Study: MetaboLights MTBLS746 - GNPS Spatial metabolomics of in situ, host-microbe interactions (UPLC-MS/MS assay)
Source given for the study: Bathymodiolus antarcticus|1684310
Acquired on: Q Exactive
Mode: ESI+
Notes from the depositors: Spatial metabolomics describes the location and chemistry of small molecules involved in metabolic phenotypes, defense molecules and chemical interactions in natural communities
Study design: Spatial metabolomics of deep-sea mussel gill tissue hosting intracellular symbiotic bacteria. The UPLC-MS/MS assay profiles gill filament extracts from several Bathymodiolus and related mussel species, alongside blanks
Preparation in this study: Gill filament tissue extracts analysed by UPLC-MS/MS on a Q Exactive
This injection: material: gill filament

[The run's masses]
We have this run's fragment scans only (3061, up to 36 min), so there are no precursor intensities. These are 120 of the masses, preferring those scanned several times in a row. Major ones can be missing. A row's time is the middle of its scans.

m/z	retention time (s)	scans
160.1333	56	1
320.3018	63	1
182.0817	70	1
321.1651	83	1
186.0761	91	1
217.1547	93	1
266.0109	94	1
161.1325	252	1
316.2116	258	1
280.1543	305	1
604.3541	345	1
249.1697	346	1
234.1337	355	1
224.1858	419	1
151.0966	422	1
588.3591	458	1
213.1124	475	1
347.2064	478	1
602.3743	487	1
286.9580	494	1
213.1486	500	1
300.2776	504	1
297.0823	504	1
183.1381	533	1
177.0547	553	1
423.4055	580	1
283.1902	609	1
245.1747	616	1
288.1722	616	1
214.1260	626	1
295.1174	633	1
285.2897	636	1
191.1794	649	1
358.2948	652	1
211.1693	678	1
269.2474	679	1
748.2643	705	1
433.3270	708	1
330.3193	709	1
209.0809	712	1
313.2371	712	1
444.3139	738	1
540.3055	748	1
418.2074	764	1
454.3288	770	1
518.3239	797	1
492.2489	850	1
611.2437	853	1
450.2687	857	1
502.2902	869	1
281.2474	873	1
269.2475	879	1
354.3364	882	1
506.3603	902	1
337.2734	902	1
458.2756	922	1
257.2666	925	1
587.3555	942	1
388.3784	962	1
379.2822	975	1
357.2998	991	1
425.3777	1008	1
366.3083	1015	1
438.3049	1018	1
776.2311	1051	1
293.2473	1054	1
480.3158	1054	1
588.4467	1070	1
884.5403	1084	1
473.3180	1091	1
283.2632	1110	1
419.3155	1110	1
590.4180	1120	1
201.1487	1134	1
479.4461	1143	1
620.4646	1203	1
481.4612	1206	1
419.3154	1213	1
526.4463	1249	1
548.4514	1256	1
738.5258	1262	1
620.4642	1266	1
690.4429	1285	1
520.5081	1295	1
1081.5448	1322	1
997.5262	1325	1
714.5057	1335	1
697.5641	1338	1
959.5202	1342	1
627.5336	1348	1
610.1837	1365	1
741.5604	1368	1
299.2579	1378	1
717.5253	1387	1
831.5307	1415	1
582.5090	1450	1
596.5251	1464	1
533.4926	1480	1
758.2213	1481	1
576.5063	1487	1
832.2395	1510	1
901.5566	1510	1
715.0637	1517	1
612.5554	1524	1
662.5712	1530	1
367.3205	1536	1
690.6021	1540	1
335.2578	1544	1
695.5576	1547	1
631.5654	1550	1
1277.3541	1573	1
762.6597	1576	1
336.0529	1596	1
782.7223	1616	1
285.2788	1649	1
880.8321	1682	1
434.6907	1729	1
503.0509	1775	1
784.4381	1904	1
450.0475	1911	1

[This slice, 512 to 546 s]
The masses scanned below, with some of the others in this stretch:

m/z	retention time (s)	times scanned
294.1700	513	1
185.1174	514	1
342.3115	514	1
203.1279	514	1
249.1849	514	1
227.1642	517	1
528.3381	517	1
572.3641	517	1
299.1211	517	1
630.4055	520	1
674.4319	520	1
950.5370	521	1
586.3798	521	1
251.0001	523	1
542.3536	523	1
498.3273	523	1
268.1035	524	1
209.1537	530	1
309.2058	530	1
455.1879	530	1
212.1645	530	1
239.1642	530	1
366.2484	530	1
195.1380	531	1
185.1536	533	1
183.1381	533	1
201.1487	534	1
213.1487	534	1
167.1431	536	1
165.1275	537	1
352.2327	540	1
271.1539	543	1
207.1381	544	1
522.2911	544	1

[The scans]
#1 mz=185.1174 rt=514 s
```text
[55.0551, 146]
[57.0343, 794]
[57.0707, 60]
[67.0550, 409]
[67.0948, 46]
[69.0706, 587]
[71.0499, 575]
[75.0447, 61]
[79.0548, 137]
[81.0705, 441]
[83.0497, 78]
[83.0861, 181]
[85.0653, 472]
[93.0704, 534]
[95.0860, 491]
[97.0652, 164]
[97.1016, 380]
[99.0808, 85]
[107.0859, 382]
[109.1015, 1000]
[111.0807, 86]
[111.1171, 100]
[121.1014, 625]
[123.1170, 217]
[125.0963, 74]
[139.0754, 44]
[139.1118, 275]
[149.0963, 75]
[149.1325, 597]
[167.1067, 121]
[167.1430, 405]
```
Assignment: Likely formula C10H16O3 ([M+H]+, ion C10H17O3+). (p = 0.88).
Assigned peaks:
  m/z 55.0551 C4H7+
  m/z 57.0343 C3H5O+
  m/z 57.0707 C4H9+
  m/z 67.0550 C5H7+
  m/z 69.0706 C5H9+
  m/z 71.0499 C4H7O+
  m/z 75.0447 C3H7O2+
  m/z 79.0548 C6H7+
  m/z 81.0705 C6H9+
  m/z 83.0497 C5H7O+
  m/z 83.0861 C6H11+
  m/z 85.0653 C5H9O+
  m/z 93.0704 C7H9+
  m/z 95.0860 C7H11+
  m/z 97.0652 C6H9O+
  m/z 97.1016 C7H13+
  m/z 99.0808 C6H11O+
  m/z 107.0859 C8H11+
  m/z 109.1015 C8H13+
  m/z 111.0807 C7H11O+
  m/z 111.1171 C8H15+
  m/z 121.1014 C9H13+
  m/z 123.1170 C9H15+
  m/z 125.0963 C8H13O+
  m/z 139.0754 C8H11O2+
  m/z 139.1118 C9H15O+
  m/z 149.0963 C10H13O+
  m/z 167.1067 C10H15O2+

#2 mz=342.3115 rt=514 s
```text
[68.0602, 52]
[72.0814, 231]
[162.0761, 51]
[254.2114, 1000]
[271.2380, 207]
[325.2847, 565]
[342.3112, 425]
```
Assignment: Likely formula C19H39N3O2 ([M+H]+, ion C19H40N3O2+). (p = 0.89).
Assigned peaks:
  m/z 72.0814 C4H10N+
  m/z 254.2114 C15H28NO2+
  m/z 271.2380 C15H31N2O2+
  m/z 342.3112 C19H40N3O2+ (precursor)

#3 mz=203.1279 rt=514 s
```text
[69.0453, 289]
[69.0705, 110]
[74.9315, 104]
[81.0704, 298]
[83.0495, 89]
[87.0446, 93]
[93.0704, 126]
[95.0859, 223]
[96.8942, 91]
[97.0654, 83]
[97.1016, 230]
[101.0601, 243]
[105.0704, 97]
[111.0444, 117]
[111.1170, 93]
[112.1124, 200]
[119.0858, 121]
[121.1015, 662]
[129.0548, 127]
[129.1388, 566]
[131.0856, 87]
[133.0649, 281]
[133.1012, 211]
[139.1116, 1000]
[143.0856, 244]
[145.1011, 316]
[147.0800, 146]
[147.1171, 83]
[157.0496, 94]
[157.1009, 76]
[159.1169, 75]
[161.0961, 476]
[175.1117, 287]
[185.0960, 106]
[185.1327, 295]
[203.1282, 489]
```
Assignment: Likely formula C10H18O4 ([M+H]+, ion C10H19O4+). (p = 0.89).
Structure candidates for C10H18O4 [M+H]+, most likely first:
  19% Sebacic acid, O=C(O)CCCCCCCCC(=O)O
  81% none of these
Assigned peaks:
  m/z 69.0705 C5H9+
  m/z 81.0704 C6H9+
  m/z 83.0495 C5H7O+
  m/z 87.0446 C4H7O2+
  m/z 93.0704 C7H9+
  m/z 95.0859 C7H11+
  m/z 97.0654 C6H9O+
  m/z 97.1016 C7H13+
  m/z 101.0601 C5H9O2+
  m/z 105.0704 C8H9+
  m/z 111.0444 C6H7O2+
  m/z 111.1170 C8H15+
  m/z 119.0858 C9H11+
  m/z 121.1015 C9H13+
  m/z 129.0548 C6H9O3+
  m/z 131.0856 C10H11+
  m/z 133.0649 C9H9O+
  m/z 139.1116 C9H15O+
  m/z 203.1282 C10H19O4+ (precursor)

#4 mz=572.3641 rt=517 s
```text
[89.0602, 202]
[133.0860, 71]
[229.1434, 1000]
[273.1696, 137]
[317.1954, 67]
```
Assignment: [M+NH4]+ of C26H50O12; best candidate, uncertain: O=C(CCCCCCCCC(=O)OCCOCCOCCOCCO)OCCOCCOCCOCCO. (p = 0.67).
Structure candidates for C26H50O12 [M+NH4]+, most likely first:
  67% O=C(CCCCCCCCC(=O)OCCOCCOCCOCCO)OCCOCCOCCOCCO
  33% none of these
Assigned peaks:
  m/z 89.0602 C4H9O2+
  m/z 133.0860 C6H13O3+
  m/z 229.1434 C12H21O4+
  m/z 273.1696 C14H25O5+

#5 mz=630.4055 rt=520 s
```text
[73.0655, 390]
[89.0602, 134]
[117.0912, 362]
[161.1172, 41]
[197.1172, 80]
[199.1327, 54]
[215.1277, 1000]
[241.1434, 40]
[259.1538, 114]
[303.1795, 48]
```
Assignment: Ion formula probably C29H60NO13+. This spectrum alone may not be enough to confirm it. (p = 0.68).
Assigned peaks:
  m/z 73.0655 C4H9O+
  m/z 89.0602 C4H9O2+
  m/z 117.0912 C6H13O2+
  m/z 161.1172 C8H17O3+
  m/z 197.1172 C11H17O3+
  m/z 199.1327 C11H19O3+
  m/z 215.1277 C11H19O4+
  m/z 241.1434 C13H21O4+

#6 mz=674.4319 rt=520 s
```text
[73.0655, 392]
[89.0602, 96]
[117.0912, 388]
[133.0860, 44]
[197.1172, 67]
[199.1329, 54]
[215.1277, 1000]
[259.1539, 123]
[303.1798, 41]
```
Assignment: Tentative formulas, best first: C31H64NO14+ 0.55. Top candidate: [M+NH4]+ of C31H60O14. Under C31H64NO14+: assigned product ions: 259.1539 C13H23O5+, 215.1277 C11H19O4+, 199.1329 C11H19O3+, 197.1172 C11H17O3+, 133.0860 C6H13O3+, 117.0912 C6H13O2+, 89.0602 C4H9O2+, 73.0655 C4H9O+.

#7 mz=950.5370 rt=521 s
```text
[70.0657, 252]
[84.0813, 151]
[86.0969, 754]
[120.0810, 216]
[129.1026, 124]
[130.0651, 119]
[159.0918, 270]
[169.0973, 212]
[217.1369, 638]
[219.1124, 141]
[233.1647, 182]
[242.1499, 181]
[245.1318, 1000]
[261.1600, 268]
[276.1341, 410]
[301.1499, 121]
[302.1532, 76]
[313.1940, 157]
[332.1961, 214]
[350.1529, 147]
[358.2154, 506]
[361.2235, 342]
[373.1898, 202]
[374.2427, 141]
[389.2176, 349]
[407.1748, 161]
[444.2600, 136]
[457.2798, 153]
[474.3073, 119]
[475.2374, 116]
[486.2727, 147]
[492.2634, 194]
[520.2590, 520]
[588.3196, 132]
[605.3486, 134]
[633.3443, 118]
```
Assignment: Fragments with one fitting formula: 169.0973 C8H13N2O2+, 159.0918 C10H11N2+, 130.0651 C9H8N+, 129.1026 C6H13N2O+, 120.0810 C8H10N+, 86.0969 C5H12N+, 84.0813 C5H10N+, 70.0657 C4H8N+.

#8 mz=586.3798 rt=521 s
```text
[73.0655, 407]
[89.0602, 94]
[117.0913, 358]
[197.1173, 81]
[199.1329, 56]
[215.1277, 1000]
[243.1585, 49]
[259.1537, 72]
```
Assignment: Ion formula probably C27H56NO12+. (p = 0.54).
Assigned peaks:
  m/z 73.0655 C4H9O+
  m/z 89.0602 C4H9O2+
  m/z 117.0913 C6H13O2+
  m/z 197.1173 C11H17O3+
  m/z 199.1329 C11H19O3+
  m/z 215.1277 C11H19O4+

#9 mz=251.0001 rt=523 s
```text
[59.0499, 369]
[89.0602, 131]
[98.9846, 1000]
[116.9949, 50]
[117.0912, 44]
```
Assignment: Unassigned.

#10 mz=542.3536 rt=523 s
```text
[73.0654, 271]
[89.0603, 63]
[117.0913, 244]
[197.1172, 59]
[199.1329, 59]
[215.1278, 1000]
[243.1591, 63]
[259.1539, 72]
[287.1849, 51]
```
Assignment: Fragments with one fitting formula: 117.0913 C6H13O2+, 89.0603 C4H9O2+, 73.0654 C4H9O+.

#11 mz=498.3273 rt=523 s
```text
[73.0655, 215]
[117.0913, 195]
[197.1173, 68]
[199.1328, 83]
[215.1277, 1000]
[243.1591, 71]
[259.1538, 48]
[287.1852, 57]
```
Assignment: Fragments with one fitting formula: 117.0913 C6H13O2+, 73.0655 C4H9O+.

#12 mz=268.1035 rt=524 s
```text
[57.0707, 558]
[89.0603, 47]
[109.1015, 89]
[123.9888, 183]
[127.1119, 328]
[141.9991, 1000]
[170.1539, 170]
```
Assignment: Unassigned.

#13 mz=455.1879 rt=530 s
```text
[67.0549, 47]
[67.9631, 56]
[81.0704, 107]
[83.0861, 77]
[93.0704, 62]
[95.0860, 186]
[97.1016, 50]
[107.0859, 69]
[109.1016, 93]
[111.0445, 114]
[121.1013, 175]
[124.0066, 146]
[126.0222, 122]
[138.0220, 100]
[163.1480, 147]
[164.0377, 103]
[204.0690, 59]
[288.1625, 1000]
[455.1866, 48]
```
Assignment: Fragments with one fitting formula: 163.1480 C12H19+, 121.1013 C9H13+, 111.0445 C6H7O2+, 109.1016 C8H13+, 107.0859 C8H11+, 97.1016 C7H13+, 95.0860 C7H11+, 93.0704 C7H9+, 83.0861 C6H11+, 81.0704 C6H9+.

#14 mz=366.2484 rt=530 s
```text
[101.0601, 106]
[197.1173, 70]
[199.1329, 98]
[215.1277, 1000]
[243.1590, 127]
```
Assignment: Fragments with one fitting formula: 101.0601 C5H9O2+. Tentative formulas, best first: C17H36NO7+ 0.21.

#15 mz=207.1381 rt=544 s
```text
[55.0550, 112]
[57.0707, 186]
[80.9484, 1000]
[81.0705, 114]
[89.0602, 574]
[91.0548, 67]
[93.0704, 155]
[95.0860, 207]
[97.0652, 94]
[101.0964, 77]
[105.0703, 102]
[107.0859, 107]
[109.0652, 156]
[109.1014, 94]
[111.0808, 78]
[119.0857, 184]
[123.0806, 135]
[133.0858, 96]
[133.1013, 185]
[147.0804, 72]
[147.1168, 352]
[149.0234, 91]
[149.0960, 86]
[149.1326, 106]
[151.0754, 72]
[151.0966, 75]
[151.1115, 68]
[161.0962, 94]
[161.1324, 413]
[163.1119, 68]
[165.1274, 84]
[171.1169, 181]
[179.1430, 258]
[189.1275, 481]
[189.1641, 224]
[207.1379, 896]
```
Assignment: Composition C13H19O2+; not identified further. (p = 1.00).
Assigned peaks:
  m/z 55.0550 C4H7+
  m/z 57.0707 C4H9+
  m/z 81.0705 C6H9+
  m/z 91.0548 C7H7+
  m/z 93.0704 C7H9+
  m/z 95.0860 C7H11+
  m/z 97.0652 C6H9O+
  m/z 101.0964 C6H13O+
  m/z 105.0703 C8H9+
  m/z 107.0859 C8H11+
  m/z 109.0652 C7H9O+
  m/z 109.1014 C8H13+
  m/z 111.0808 C7H11O+
  m/z 119.0857 C9H11+
  m/z 123.0806 C8H11O+
  m/z 133.1013 C10H13+
  m/z 147.0804 C10H11O+
  m/z 147.1168 C11H15+
  m/z 149.0960 C10H13O+
  m/z 149.1326 C11H17+
  m/z 151.0754 C9H11O2+
  m/z 151.1115 C10H15O+
  m/z 161.0962 C11H13O+
  m/z 161.1324 C12H17+
  m/z 163.1119 C11H15O+
  m/z 165.1274 C11H17O+
  m/z 171.1169 C13H15+
  m/z 179.1430 C12H19O+
  m/z 189.1275 C13H17O+
  m/z 207.1379 C13H19O2+ (precursor)

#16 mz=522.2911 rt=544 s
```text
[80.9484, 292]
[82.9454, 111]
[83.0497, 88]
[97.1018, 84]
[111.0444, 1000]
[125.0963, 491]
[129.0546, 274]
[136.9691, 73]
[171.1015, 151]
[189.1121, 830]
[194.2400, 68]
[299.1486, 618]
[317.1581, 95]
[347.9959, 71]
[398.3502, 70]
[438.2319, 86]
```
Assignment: Ion formula probably C24H44NO11+. (p = 0.65).
Assigned peaks:
  m/z 83.0497 C5H7O+
  m/z 97.1018 C7H13+
  m/z 111.0444 C6H7O2+
  m/z 125.0963 C8H13O+
  m/z 129.0546 C6H9O3+
  m/z 171.1015 C9H15O3+
  m/z 189.1121 C9H17O4+

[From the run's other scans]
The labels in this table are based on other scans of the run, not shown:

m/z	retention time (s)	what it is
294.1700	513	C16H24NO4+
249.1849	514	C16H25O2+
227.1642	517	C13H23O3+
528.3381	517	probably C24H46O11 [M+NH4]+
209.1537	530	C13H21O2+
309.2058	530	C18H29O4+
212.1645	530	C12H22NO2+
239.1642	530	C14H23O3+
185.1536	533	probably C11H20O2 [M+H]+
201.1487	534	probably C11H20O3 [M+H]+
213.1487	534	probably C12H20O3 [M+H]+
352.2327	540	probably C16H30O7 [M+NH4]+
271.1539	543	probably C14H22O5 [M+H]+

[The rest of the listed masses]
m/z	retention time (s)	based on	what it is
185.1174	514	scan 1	probably C10H16O3 [M+H]+
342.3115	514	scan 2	probably C19H39N3O2 [M+H]+
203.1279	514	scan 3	probably C10H18O4 [M+H]+
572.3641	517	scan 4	tentatively O=C(CCCCCCCCC(=O)OCCOCCOCCOCCO)OCCOCCOCCOCCO, C26H50O12 [M+NH4]+, usually a lab contaminant
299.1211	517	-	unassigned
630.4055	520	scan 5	tentatively C29H60NO13+, in a PEG-type series, so probably a contaminant
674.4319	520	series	likely a PEG-type polymer or detergent, one of a series with steps of C2H4O
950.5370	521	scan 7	unassigned
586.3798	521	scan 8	tentatively C27H56NO12+, in a PEG-type series, so probably a contaminant
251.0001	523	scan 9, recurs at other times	unassigned (perhaps background, or a peak's tail)
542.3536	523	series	likely a PEG-type polymer or detergent, one of a series with steps of C2H4O
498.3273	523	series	likely a PEG-type polymer or detergent, one of a series with steps of C2H4O
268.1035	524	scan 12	unassigned
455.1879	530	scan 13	unassigned
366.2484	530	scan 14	unassigned
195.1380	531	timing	probably [M+H-H2O]+ of the molecule that gives 213.1487 (C12H20O3)
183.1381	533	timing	probably [M+H-H2O]+ of the molecule that gives 201.1487 (C11H20O3)
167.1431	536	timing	probably [M+H-H2O]+ of the molecule that gives 185.1536 (C11H20O2)
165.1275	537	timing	probably [M+H-2H2O]+ of the molecule that gives 201.1487 (C11H20O3)
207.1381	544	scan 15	C13H19O2+
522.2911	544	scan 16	tentatively C24H44NO11+

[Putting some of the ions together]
- At 533 s, 2 masses probably come from one molecule, C11H20O2: 185.1536 [M+H]+ and 167.1431 [M+H-H2O]+.
- At 534 s, 3 masses probably come from one molecule, C11H20O3: 201.1487 [M+H]+, 183.1381 [M+H-H2O]+ and 165.1275 [M+H-2H2O]+.
- At 534 s, 2 masses probably come from one molecule, C12H20O3: 213.1487 [M+H]+ and 195.1380 [M+H-H2O]+.